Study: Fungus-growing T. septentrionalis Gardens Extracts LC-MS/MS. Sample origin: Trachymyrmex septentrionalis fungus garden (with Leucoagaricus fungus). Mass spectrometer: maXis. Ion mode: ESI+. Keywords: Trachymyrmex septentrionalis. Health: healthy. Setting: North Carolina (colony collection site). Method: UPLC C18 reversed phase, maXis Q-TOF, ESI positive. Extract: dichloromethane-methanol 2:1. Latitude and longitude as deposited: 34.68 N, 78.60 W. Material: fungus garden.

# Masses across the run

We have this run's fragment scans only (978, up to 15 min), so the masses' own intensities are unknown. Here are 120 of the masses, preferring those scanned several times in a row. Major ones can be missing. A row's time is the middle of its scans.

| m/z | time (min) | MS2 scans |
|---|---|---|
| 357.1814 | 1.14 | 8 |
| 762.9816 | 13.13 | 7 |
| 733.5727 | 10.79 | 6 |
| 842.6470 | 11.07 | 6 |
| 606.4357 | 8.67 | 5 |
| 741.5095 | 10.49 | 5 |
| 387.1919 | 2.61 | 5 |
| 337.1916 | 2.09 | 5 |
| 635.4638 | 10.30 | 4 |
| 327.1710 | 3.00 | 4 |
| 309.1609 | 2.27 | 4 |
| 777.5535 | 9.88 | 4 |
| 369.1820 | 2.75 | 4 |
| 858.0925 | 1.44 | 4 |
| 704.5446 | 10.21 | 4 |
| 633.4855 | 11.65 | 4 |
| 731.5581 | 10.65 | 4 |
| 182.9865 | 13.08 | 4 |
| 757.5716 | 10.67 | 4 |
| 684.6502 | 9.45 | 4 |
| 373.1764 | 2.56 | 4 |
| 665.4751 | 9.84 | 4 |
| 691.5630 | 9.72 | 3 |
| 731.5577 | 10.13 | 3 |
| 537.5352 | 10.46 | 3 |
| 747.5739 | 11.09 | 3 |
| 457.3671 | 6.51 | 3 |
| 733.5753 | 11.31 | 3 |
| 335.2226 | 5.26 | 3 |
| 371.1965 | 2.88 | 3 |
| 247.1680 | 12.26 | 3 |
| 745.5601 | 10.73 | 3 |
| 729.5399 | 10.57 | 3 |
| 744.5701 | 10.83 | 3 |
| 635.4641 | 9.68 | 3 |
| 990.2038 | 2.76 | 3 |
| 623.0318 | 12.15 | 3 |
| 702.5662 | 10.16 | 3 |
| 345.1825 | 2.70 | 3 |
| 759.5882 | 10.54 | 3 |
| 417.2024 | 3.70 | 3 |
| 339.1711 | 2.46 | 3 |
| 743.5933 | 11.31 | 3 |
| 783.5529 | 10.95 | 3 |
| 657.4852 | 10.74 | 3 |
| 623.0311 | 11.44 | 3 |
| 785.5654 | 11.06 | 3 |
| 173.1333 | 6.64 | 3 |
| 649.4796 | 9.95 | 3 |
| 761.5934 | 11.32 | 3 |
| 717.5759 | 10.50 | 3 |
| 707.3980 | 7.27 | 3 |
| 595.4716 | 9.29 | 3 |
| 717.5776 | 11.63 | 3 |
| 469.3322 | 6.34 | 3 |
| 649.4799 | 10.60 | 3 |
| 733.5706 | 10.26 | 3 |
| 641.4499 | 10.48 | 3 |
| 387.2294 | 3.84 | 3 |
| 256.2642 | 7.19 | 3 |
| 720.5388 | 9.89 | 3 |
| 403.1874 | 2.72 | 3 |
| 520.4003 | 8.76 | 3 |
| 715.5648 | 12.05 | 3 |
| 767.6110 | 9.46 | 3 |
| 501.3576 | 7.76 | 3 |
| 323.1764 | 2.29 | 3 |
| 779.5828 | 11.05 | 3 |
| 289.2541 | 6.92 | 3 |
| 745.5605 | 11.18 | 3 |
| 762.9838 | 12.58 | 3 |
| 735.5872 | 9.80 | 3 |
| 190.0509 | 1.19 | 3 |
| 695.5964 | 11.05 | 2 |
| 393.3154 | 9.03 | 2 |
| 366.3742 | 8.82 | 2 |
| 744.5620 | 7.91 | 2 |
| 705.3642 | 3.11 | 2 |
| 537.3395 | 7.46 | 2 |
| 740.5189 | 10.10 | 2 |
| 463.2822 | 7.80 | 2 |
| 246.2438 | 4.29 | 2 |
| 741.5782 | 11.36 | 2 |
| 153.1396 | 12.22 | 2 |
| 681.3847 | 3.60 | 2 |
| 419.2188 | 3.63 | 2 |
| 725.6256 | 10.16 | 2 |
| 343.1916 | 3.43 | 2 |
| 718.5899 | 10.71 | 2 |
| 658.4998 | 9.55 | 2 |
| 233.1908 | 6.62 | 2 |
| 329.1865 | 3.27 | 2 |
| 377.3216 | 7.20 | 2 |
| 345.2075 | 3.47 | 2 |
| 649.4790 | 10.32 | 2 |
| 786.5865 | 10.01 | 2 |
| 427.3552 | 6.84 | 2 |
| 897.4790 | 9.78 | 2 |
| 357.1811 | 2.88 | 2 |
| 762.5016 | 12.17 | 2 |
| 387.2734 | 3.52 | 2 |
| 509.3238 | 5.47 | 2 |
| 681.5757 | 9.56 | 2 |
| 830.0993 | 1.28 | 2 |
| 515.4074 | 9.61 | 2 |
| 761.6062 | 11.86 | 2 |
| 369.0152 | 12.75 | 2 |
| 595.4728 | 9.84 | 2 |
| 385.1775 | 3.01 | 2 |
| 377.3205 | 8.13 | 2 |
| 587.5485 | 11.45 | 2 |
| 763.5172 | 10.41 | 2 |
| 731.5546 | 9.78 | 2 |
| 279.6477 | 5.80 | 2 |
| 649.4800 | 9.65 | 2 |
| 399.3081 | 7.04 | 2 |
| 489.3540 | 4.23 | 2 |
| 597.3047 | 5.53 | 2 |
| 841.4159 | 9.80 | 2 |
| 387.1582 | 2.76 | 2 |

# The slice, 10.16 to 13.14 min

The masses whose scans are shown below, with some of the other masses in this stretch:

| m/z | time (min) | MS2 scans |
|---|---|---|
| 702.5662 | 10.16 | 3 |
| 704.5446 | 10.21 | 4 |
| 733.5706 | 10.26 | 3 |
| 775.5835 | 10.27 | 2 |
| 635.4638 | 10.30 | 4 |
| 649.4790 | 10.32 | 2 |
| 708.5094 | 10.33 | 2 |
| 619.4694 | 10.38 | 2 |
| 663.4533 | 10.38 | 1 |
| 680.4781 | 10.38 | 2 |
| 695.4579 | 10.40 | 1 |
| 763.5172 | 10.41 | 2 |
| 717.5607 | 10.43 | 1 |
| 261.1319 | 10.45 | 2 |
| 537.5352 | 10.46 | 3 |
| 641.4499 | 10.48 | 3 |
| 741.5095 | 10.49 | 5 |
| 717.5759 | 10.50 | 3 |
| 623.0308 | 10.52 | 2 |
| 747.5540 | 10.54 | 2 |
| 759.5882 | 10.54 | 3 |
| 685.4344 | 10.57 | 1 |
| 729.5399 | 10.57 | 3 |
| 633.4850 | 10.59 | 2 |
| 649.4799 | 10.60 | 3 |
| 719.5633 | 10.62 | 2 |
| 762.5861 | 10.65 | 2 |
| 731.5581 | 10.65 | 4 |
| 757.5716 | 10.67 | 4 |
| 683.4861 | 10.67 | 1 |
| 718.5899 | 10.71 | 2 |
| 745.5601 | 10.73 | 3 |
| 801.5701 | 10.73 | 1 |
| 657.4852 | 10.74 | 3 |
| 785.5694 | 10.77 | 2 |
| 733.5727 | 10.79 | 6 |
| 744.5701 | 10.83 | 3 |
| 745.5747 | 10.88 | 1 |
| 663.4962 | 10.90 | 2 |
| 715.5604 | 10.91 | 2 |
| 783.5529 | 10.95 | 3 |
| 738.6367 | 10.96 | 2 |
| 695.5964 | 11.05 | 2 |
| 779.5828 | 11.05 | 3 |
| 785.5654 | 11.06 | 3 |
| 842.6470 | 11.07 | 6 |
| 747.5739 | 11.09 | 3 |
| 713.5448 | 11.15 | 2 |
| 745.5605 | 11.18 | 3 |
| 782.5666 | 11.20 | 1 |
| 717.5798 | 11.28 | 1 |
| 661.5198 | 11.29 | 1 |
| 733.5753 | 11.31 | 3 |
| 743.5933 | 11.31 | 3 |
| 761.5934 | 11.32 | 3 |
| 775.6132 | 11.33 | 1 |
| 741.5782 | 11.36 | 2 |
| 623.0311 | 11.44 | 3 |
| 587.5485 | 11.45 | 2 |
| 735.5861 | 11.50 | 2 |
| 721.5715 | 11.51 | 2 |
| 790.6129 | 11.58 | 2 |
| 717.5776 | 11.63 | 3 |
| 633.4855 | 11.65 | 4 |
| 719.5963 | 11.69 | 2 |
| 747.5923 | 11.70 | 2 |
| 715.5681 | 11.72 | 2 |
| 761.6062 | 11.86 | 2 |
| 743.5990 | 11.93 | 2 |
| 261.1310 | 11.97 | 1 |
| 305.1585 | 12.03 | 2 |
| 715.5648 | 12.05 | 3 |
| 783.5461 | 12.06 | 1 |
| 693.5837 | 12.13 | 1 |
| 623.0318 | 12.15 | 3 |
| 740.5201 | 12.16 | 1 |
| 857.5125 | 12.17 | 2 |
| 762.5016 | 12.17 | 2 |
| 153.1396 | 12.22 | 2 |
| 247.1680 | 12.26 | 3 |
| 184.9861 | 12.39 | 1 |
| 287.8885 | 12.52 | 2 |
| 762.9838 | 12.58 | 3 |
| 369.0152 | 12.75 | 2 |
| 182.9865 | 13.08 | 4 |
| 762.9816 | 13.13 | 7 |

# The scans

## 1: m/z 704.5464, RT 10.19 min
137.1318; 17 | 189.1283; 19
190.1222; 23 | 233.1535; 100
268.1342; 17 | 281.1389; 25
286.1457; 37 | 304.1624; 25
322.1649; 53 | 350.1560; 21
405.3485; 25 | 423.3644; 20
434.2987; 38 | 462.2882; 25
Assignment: Tentative composition C42H74NO7+. A better scan would help confirm this. (p = 0.79).
Peak assignments: 137.1318 C10H17+; 189.1283 C13H17O+; 190.1222 C12H16NO+; 233.1535 C15H21O2+; 268.1342 C17H18NO2+; 281.1389 C15H21O5+; 286.1457 C17H20NO3+; 322.1649 C17H24NO5+; 423.3644 C30H47O+; 462.2882 C26H40NO6+

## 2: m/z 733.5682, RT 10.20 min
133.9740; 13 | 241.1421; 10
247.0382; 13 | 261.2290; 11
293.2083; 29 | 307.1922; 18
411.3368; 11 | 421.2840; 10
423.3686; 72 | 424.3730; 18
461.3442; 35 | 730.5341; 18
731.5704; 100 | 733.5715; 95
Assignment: Tentative composition C46H78NaO5+. This ion alone may not settle the call. Much of the strong signal is not assigned to this ion.

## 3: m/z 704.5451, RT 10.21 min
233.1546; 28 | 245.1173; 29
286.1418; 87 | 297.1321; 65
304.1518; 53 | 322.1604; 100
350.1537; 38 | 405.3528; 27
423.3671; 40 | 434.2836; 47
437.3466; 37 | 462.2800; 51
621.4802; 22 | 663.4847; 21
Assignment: Tentative composition C42H74NO7+. A better scan would help confirm this.

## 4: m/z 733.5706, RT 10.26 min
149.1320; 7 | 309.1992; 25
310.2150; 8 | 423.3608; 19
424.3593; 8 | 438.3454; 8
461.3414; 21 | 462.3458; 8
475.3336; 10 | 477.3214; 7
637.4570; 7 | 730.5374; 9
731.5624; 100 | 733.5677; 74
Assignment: Unassigned.

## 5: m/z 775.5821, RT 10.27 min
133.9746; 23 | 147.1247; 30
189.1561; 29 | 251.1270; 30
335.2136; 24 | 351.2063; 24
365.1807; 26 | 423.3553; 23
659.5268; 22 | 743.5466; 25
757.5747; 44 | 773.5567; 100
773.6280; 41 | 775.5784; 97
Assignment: Losses from the precursor: H2O to 757.5747. Small ions: 147.1247 C5H15N4O+.

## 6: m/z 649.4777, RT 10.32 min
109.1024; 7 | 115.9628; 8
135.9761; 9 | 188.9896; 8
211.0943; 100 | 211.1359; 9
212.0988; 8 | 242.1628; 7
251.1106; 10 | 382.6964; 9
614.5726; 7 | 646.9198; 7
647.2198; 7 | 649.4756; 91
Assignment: Small ions: 109.1024 C8H13+.

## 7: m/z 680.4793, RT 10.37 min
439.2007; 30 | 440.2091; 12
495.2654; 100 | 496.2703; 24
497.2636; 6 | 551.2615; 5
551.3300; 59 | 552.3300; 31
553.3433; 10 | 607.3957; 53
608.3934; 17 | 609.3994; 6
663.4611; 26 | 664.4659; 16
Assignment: [M+NH4]+ of C42H63O4P, probably Tris(2,4-di-tert-butylphenyl)phosphate, CC(C)(C)c1ccc(OP(=O)(Oc2ccc(C(C)(C)C)cc2C(C)(C)C)Oc2ccc(C(C)(C)C)cc2C(C)(C)C)c(C(C)(C)C)c1. (p = 0.78). Likely class: Organic phosphoric acids and derivatives.
Peak assignments: 439.2007 C26H32O4P+; 440.2091 C26H33O4P+•; 495.2654 C30H40O4P+; 551.3300 C34H48O4P+; 553.3433 C34H50O4P+; 607.3957 C38H56O4P+ (loss of C4H11N); 664.4659 C42H65O4P+•
Chance of each structure for C42H63O4P [M+NH4]+: Tris(2,4-di-tert-butylphenyl)phosphate, CC(C)(C)c1ccc(OP(=O)(Oc2ccc(C(C)(C)C)cc2C(C)(C)C)Oc2ccc(C(C)(C)C)cc2C(C)(C)C)c(C(C)(C)C)c1 (0.78); none of these (0.22)

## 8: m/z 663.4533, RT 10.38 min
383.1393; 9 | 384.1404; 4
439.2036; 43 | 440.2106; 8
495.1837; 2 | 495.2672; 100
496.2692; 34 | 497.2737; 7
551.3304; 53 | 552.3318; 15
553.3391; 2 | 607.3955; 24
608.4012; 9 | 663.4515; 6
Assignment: Appears at about the same time as scan 7, and together they fit one molecule, C42H63O4P, as [M+NH4]+ there and [M+H]+ here. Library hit: Tris(2,4-di-tert-butylphenyl)phosphate; C42H63O4P; [M+H]+; CC(C)(C)c1ccc(OP(=O)(Oc2ccc(C(C)(C)C)cc2C(C)(C)C)Oc2ccc(C(C)(C)C)cc2C(C)(C)C)c(C(C)(C)C)c1. (Organic acids and derivatives / Organic phosphoric acids and derivatives).
Peak assignments: 383.1393 C22H24O4P+; 439.2036 C26H32O4P+; 495.2672 C30H40O4P+; 551.3304 C34H48O4P+; 607.3955 C38H56O4P+ (loss of C4H8); 663.4515 precursor

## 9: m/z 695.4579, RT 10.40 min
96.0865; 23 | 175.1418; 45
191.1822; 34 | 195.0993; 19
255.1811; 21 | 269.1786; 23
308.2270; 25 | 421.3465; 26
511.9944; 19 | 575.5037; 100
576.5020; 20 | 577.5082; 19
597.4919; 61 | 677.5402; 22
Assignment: Unassigned.

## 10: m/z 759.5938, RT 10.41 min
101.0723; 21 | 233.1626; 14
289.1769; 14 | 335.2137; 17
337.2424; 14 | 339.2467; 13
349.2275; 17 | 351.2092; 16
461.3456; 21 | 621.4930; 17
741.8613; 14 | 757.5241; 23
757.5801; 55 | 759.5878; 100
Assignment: No annotation.

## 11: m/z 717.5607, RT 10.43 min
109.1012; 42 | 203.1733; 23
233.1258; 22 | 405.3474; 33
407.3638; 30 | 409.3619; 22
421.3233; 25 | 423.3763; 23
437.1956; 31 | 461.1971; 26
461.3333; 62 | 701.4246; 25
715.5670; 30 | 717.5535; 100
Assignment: Small ions: 109.1012 C8H13+.

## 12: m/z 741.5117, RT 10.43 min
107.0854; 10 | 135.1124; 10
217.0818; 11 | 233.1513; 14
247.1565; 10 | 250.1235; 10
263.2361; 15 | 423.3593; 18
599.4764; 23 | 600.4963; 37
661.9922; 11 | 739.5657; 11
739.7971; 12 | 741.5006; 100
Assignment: Losses from the precursor: C2H8NO4P to 600.4963. Small ions: 135.1124 C5H15N2O2+, 107.0854 C8H11+.

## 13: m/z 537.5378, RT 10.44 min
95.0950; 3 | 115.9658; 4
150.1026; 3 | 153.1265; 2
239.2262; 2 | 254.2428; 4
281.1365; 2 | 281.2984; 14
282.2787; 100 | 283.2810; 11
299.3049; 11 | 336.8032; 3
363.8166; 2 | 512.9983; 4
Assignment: Ion C34H69N2O2+, likely [M+H]+ of C34H68N2O2; structure open. A better scan would help confirm this. (p = 0.93).
Peak assignments: 282.2787 C18H36NO+; 299.3049 C18H39N2O+
Chance of each structure for C34H68N2O2 [M+H]+: N-[2-(hexadecanoylamino)ethyl]hexadecanamide, CCCCCCCCCCCCCCCC(=O)NCCNC(=O)CCCCCCCCCCCCCCC (0.45); none of these (0.55)

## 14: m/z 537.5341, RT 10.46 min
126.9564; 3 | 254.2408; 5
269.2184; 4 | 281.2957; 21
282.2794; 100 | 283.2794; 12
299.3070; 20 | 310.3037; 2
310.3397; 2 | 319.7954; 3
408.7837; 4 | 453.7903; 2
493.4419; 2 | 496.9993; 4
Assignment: Ion C34H69N2O2+, likely [M+H]+ of C34H68N2O2; structure open. A better scan would help confirm this. (p = 0.93).
Peak assignments: 281.2957 C18H37N2+; 282.2794 C18H36NO+; 299.3070 C18H39N2O+
Chance of each structure for C34H68N2O2 [M+H]+: N-[2-(hexadecanoylamino)ethyl]hexadecanamide, CCCCCCCCCCCCCCCC(=O)NCCNC(=O)CCCCCCCCCCCCCCC (0.45); none of these (0.55)

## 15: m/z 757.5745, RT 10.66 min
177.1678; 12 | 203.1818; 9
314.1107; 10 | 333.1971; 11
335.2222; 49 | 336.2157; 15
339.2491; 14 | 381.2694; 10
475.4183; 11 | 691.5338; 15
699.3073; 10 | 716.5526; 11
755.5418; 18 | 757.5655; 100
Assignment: Unassigned.

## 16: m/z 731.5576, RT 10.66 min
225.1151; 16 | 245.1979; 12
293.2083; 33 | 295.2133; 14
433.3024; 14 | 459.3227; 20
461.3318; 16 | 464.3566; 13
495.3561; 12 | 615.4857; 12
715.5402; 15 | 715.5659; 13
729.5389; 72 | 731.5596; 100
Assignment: Unassigned.

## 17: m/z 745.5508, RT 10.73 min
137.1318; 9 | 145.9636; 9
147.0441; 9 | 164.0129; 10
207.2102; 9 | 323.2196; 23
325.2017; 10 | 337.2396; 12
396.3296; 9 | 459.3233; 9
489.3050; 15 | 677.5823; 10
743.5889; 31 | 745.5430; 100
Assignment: Not annotated.

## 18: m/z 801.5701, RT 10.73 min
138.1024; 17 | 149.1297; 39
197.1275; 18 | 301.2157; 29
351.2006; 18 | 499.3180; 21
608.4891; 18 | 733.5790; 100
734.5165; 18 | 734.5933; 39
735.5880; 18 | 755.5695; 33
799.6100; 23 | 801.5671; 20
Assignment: Losses from the precursor: CH2O2 to 755.5695.

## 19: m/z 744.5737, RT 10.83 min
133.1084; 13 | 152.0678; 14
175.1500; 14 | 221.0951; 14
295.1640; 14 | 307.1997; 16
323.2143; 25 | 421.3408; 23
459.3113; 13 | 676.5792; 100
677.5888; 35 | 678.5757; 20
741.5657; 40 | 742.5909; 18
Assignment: Not annotated.

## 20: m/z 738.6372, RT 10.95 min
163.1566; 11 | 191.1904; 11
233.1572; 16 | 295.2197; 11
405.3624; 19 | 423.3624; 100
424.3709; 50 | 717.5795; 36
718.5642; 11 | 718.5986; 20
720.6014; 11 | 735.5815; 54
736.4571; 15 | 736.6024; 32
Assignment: Small ions: 163.1566 C6H19N4O+.

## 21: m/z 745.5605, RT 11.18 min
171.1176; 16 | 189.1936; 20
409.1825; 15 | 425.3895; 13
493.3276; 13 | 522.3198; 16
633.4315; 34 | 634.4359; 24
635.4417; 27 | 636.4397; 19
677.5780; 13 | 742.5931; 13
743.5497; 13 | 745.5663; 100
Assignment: Small ions: 171.1176 C13H15+.

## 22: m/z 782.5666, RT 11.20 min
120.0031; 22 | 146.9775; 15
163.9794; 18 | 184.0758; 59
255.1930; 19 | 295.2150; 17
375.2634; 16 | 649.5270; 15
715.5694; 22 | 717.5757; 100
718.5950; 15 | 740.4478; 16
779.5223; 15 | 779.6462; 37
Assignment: Tentative composition C44H81NO8P+.

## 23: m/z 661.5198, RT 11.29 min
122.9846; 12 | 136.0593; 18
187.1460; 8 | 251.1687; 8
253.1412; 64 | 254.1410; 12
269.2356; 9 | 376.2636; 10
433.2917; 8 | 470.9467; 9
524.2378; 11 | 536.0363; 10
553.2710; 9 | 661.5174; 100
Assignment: No confident match or formula.

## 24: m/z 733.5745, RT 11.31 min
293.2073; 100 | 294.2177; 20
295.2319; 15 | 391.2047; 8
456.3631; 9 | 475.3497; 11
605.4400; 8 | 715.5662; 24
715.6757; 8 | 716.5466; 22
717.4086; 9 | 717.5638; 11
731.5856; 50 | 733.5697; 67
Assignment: Losses from the precursor: NH3 to 716.5466, H2O to 715.5662.

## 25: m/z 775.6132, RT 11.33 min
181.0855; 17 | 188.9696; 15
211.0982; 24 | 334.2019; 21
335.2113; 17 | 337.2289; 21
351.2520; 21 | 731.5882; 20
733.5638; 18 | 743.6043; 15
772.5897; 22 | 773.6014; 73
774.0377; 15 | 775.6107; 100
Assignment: Losses from the precursor: C3H6 to 733.5638.

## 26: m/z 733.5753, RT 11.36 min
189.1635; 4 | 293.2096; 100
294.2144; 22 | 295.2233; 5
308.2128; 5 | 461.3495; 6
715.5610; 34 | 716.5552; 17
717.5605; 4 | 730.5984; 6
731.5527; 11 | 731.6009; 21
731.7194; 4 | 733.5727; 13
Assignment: Tentative composition C46H78NaO5+. (p = 0.68).
Peak assignments: 189.1635 C14H21+; 295.2233 C16H32NaO3+; 715.5610 C46H76NaO4+ (loss of H2O); 733.5727 precursor

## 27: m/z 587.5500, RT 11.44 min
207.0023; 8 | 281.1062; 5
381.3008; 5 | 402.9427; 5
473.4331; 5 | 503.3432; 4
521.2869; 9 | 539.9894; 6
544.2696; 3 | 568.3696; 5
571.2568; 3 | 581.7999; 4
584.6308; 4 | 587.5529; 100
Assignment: Ion formula C36H72N2NaO2+; adduct and structure open. This ion alone may not settle the call.

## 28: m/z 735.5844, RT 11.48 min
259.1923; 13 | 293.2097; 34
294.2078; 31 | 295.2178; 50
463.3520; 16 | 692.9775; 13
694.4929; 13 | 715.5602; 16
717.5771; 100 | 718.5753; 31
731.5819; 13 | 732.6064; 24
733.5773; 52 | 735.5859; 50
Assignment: Candidate ion formulas, none certain: C43H79N2O7+, score 0.34. Losses from the precursor: H2O to 717.5771.

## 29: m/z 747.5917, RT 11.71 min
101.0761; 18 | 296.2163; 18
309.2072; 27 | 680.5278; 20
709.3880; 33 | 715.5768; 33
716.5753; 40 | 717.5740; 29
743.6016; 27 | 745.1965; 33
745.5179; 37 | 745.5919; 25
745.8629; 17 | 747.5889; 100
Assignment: Not annotated.

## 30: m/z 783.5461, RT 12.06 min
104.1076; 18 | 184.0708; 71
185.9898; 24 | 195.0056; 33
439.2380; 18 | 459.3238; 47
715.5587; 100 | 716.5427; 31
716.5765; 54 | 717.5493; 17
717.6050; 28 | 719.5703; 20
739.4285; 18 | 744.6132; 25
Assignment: Small ions: 104.1076 C5H14NO+.

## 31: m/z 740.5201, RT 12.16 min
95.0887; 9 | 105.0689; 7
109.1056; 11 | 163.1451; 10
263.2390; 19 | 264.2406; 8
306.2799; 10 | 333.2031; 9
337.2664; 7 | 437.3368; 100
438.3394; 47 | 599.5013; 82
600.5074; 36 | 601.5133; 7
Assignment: PE 36:4, C41H74NO8P, [M+H]+; phosphatidylethanolamine by its class-specific fragments.
Peak assignments: 105.0689 C8H9+; 263.2390 C18H31O+; 306.2799 C20H36NO+; 437.3368 C23H50O5P+; 599.5013 C39H67O4+

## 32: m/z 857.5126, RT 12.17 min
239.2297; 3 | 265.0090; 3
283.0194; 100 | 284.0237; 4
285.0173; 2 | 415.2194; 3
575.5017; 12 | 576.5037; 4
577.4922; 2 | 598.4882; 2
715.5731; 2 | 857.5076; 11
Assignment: Ion C43H79NaO13P+, likely [M+Na]+ of C43H79O13P; structure open. (p = 0.97) Likely class: Glycerophospholipids.

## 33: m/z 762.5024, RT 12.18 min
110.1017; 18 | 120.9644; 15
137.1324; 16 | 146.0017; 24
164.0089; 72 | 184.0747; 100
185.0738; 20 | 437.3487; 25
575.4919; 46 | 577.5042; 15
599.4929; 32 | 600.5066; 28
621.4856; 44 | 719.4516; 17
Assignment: Elutes with scan 31, and the two masses fit one molecule, C41H74NO8P, as [M+H]+ there and [M+Na]+ here. So this ion is probably C41H74NNaO8P+.
Peak assignments: 137.1324 C10H17+; 164.0089 C2H8NNaO4P+; 621.4856 C39H66NaO4+; 719.4516 C38H67NNaO8P+•

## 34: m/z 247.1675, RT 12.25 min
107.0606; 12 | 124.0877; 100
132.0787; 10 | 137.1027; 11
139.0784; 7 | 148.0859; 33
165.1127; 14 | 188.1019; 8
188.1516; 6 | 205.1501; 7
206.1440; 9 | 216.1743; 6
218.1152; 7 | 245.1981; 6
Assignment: Ion formula C16H23O2+; adduct and structure open. A better scan would help confirm this. (p = 0.92)

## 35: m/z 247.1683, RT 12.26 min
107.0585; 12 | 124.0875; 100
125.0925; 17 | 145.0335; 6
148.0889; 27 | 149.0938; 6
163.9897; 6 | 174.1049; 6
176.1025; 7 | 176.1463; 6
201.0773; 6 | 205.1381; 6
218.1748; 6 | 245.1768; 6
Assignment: Ion formula C16H23O2+; adduct and structure open. (p = 0.94).
Peak assignments: 148.0889 C10H12O+•

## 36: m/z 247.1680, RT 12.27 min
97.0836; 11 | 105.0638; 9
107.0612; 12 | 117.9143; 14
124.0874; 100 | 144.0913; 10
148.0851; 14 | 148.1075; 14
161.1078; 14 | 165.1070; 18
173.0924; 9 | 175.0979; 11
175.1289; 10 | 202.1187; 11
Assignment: Ion formula C12H19N6+; adduct and structure open. A better scan would help confirm this. (p = 0.93).
Peak assignments: 107.0612 C6H7N2+; 124.0874 C6H10N3+; 161.1078 C10H13N2+ (loss of C2H6N4); 175.0979 C9H11N4+ (loss of C3H8N2)

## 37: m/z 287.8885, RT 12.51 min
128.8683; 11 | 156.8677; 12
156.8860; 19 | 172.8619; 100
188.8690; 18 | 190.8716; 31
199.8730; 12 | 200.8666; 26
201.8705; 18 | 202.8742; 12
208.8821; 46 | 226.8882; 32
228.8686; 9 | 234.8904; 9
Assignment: Tentative composition C4H5Cl2KNO5S+. A better scan would help confirm this. (p = 0.75).
Peak assignments: 156.8677 Cl2KOS+; 172.8619 Cl2KO2S+; 199.8730 CHCl2KNO2S+ (loss of C3H4O3); 202.8742 CH2Cl2KO3S+ (loss of C3H3NO2); 208.8821 C3Cl2KO4+ (loss of CH5NOS)

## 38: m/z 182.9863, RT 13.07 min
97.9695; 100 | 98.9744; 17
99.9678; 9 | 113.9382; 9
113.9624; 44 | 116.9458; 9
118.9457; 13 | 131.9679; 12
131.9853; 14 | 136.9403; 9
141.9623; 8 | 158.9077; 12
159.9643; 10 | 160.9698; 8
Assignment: Likely inorganic or metal-containing ion. A better scan would help confirm this. (p = 0.76)

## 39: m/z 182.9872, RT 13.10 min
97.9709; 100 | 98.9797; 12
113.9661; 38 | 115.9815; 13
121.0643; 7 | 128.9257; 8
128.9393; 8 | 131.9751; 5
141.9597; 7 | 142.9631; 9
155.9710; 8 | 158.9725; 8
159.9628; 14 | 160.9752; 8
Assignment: Likely inorganic or metal-containing ion. (p = 0.80)

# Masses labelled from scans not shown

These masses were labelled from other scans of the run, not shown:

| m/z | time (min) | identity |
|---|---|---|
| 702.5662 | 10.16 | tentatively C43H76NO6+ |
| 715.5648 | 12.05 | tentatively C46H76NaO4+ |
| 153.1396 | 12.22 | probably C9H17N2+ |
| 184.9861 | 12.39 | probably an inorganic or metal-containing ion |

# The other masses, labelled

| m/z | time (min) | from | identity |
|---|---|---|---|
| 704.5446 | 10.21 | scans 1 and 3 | tentatively C42H74NO7+ |
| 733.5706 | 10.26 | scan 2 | tentatively C46H78NaO5+ (the spectrum may be mixed) |
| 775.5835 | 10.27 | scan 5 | unlabelled |
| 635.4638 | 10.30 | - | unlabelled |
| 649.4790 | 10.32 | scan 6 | unlabelled |
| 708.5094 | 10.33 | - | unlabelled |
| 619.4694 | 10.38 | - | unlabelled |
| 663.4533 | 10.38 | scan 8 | putatively Tris(2,4-di-tert-butylphenyl)phosphate, C42H63O4P [M+H]+, usually a lab contaminant |
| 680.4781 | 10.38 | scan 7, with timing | probably [M+NH4]+ of the molecule that gives 663.4533 (putatively Tris(2,4-di-tert-butylphenyl)phosphate), usually a lab contaminant |
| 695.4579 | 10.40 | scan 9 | unlabelled |
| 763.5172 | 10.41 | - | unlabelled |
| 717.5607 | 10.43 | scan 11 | unlabelled |
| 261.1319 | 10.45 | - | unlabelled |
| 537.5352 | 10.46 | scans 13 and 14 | probably C34H68N2O2 [M+H]+ |
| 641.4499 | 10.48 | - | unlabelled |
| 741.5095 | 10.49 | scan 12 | unlabelled |
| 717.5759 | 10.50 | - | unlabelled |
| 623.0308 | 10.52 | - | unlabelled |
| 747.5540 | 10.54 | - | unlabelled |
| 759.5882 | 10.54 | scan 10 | unlabelled |
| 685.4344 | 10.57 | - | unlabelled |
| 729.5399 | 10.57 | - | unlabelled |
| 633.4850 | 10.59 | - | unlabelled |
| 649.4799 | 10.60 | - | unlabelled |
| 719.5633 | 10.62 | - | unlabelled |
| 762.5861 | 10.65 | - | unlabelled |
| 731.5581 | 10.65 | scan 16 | unlabelled |
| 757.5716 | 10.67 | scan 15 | unlabelled |
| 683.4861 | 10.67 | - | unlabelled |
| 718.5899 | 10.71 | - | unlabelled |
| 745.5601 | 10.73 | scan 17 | unlabelled |
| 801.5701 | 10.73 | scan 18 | unlabelled |
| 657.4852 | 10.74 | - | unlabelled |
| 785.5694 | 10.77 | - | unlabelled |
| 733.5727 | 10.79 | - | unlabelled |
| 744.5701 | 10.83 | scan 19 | unlabelled |
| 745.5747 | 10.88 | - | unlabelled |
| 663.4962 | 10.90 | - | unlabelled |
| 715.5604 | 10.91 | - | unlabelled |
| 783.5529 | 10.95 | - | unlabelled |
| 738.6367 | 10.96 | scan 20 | unlabelled |
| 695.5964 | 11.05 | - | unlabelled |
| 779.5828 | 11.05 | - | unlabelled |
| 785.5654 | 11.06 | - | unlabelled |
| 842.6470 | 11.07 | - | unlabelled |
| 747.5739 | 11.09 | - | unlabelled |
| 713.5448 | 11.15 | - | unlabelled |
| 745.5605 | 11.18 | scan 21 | unlabelled |
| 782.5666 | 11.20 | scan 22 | tentatively C44H81NO8P+ |
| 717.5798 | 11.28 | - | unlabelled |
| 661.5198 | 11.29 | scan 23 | unlabelled |
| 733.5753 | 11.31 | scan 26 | tentatively C46H78NaO5+ |
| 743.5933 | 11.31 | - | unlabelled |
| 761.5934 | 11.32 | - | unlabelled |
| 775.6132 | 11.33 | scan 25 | unlabelled |
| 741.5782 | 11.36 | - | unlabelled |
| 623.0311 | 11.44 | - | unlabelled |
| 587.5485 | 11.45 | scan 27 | probably C36H72N2NaO2+ |
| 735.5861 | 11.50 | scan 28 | unlabelled |
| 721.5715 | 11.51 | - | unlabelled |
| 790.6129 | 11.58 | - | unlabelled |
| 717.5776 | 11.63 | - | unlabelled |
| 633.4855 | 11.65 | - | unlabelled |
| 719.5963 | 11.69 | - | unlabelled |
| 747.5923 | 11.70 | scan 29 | unlabelled |
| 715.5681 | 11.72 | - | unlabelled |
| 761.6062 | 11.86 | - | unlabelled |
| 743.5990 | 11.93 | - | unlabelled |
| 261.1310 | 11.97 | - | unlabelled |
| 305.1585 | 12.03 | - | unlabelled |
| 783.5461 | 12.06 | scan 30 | unlabelled |
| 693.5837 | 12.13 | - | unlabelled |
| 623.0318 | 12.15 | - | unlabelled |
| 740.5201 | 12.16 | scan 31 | PE 36:4, C41H74NO8P [M+H]+ |
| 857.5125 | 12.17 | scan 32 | probably C43H79O13P [M+Na]+ |
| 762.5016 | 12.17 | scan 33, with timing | probably [M+Na]+ of the molecule that gives 740.5201 (PE 36:4) |
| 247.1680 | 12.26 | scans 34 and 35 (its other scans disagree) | probably C16H23O2+ |
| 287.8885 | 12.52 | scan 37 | tentatively C4H5Cl2KNO5S+ |
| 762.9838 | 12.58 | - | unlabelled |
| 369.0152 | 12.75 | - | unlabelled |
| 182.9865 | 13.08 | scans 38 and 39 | probably an inorganic or metal-containing ion |
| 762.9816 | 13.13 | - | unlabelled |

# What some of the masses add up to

- At 10.38 min, 2 masses probably come from one molecule, putatively Tris(2,4-di-tert-butylphenyl)phosphate (C42H63O4P), usually a lab contaminant: 663.4533 [M+H]+ and 680.4781 [M+NH4]+.
- At 12.16 min, 2 masses probably come from one molecule, PE 36:4 (C41H74NO8P): 740.5201 [M+H]+ and 762.5016 [M+Na]+.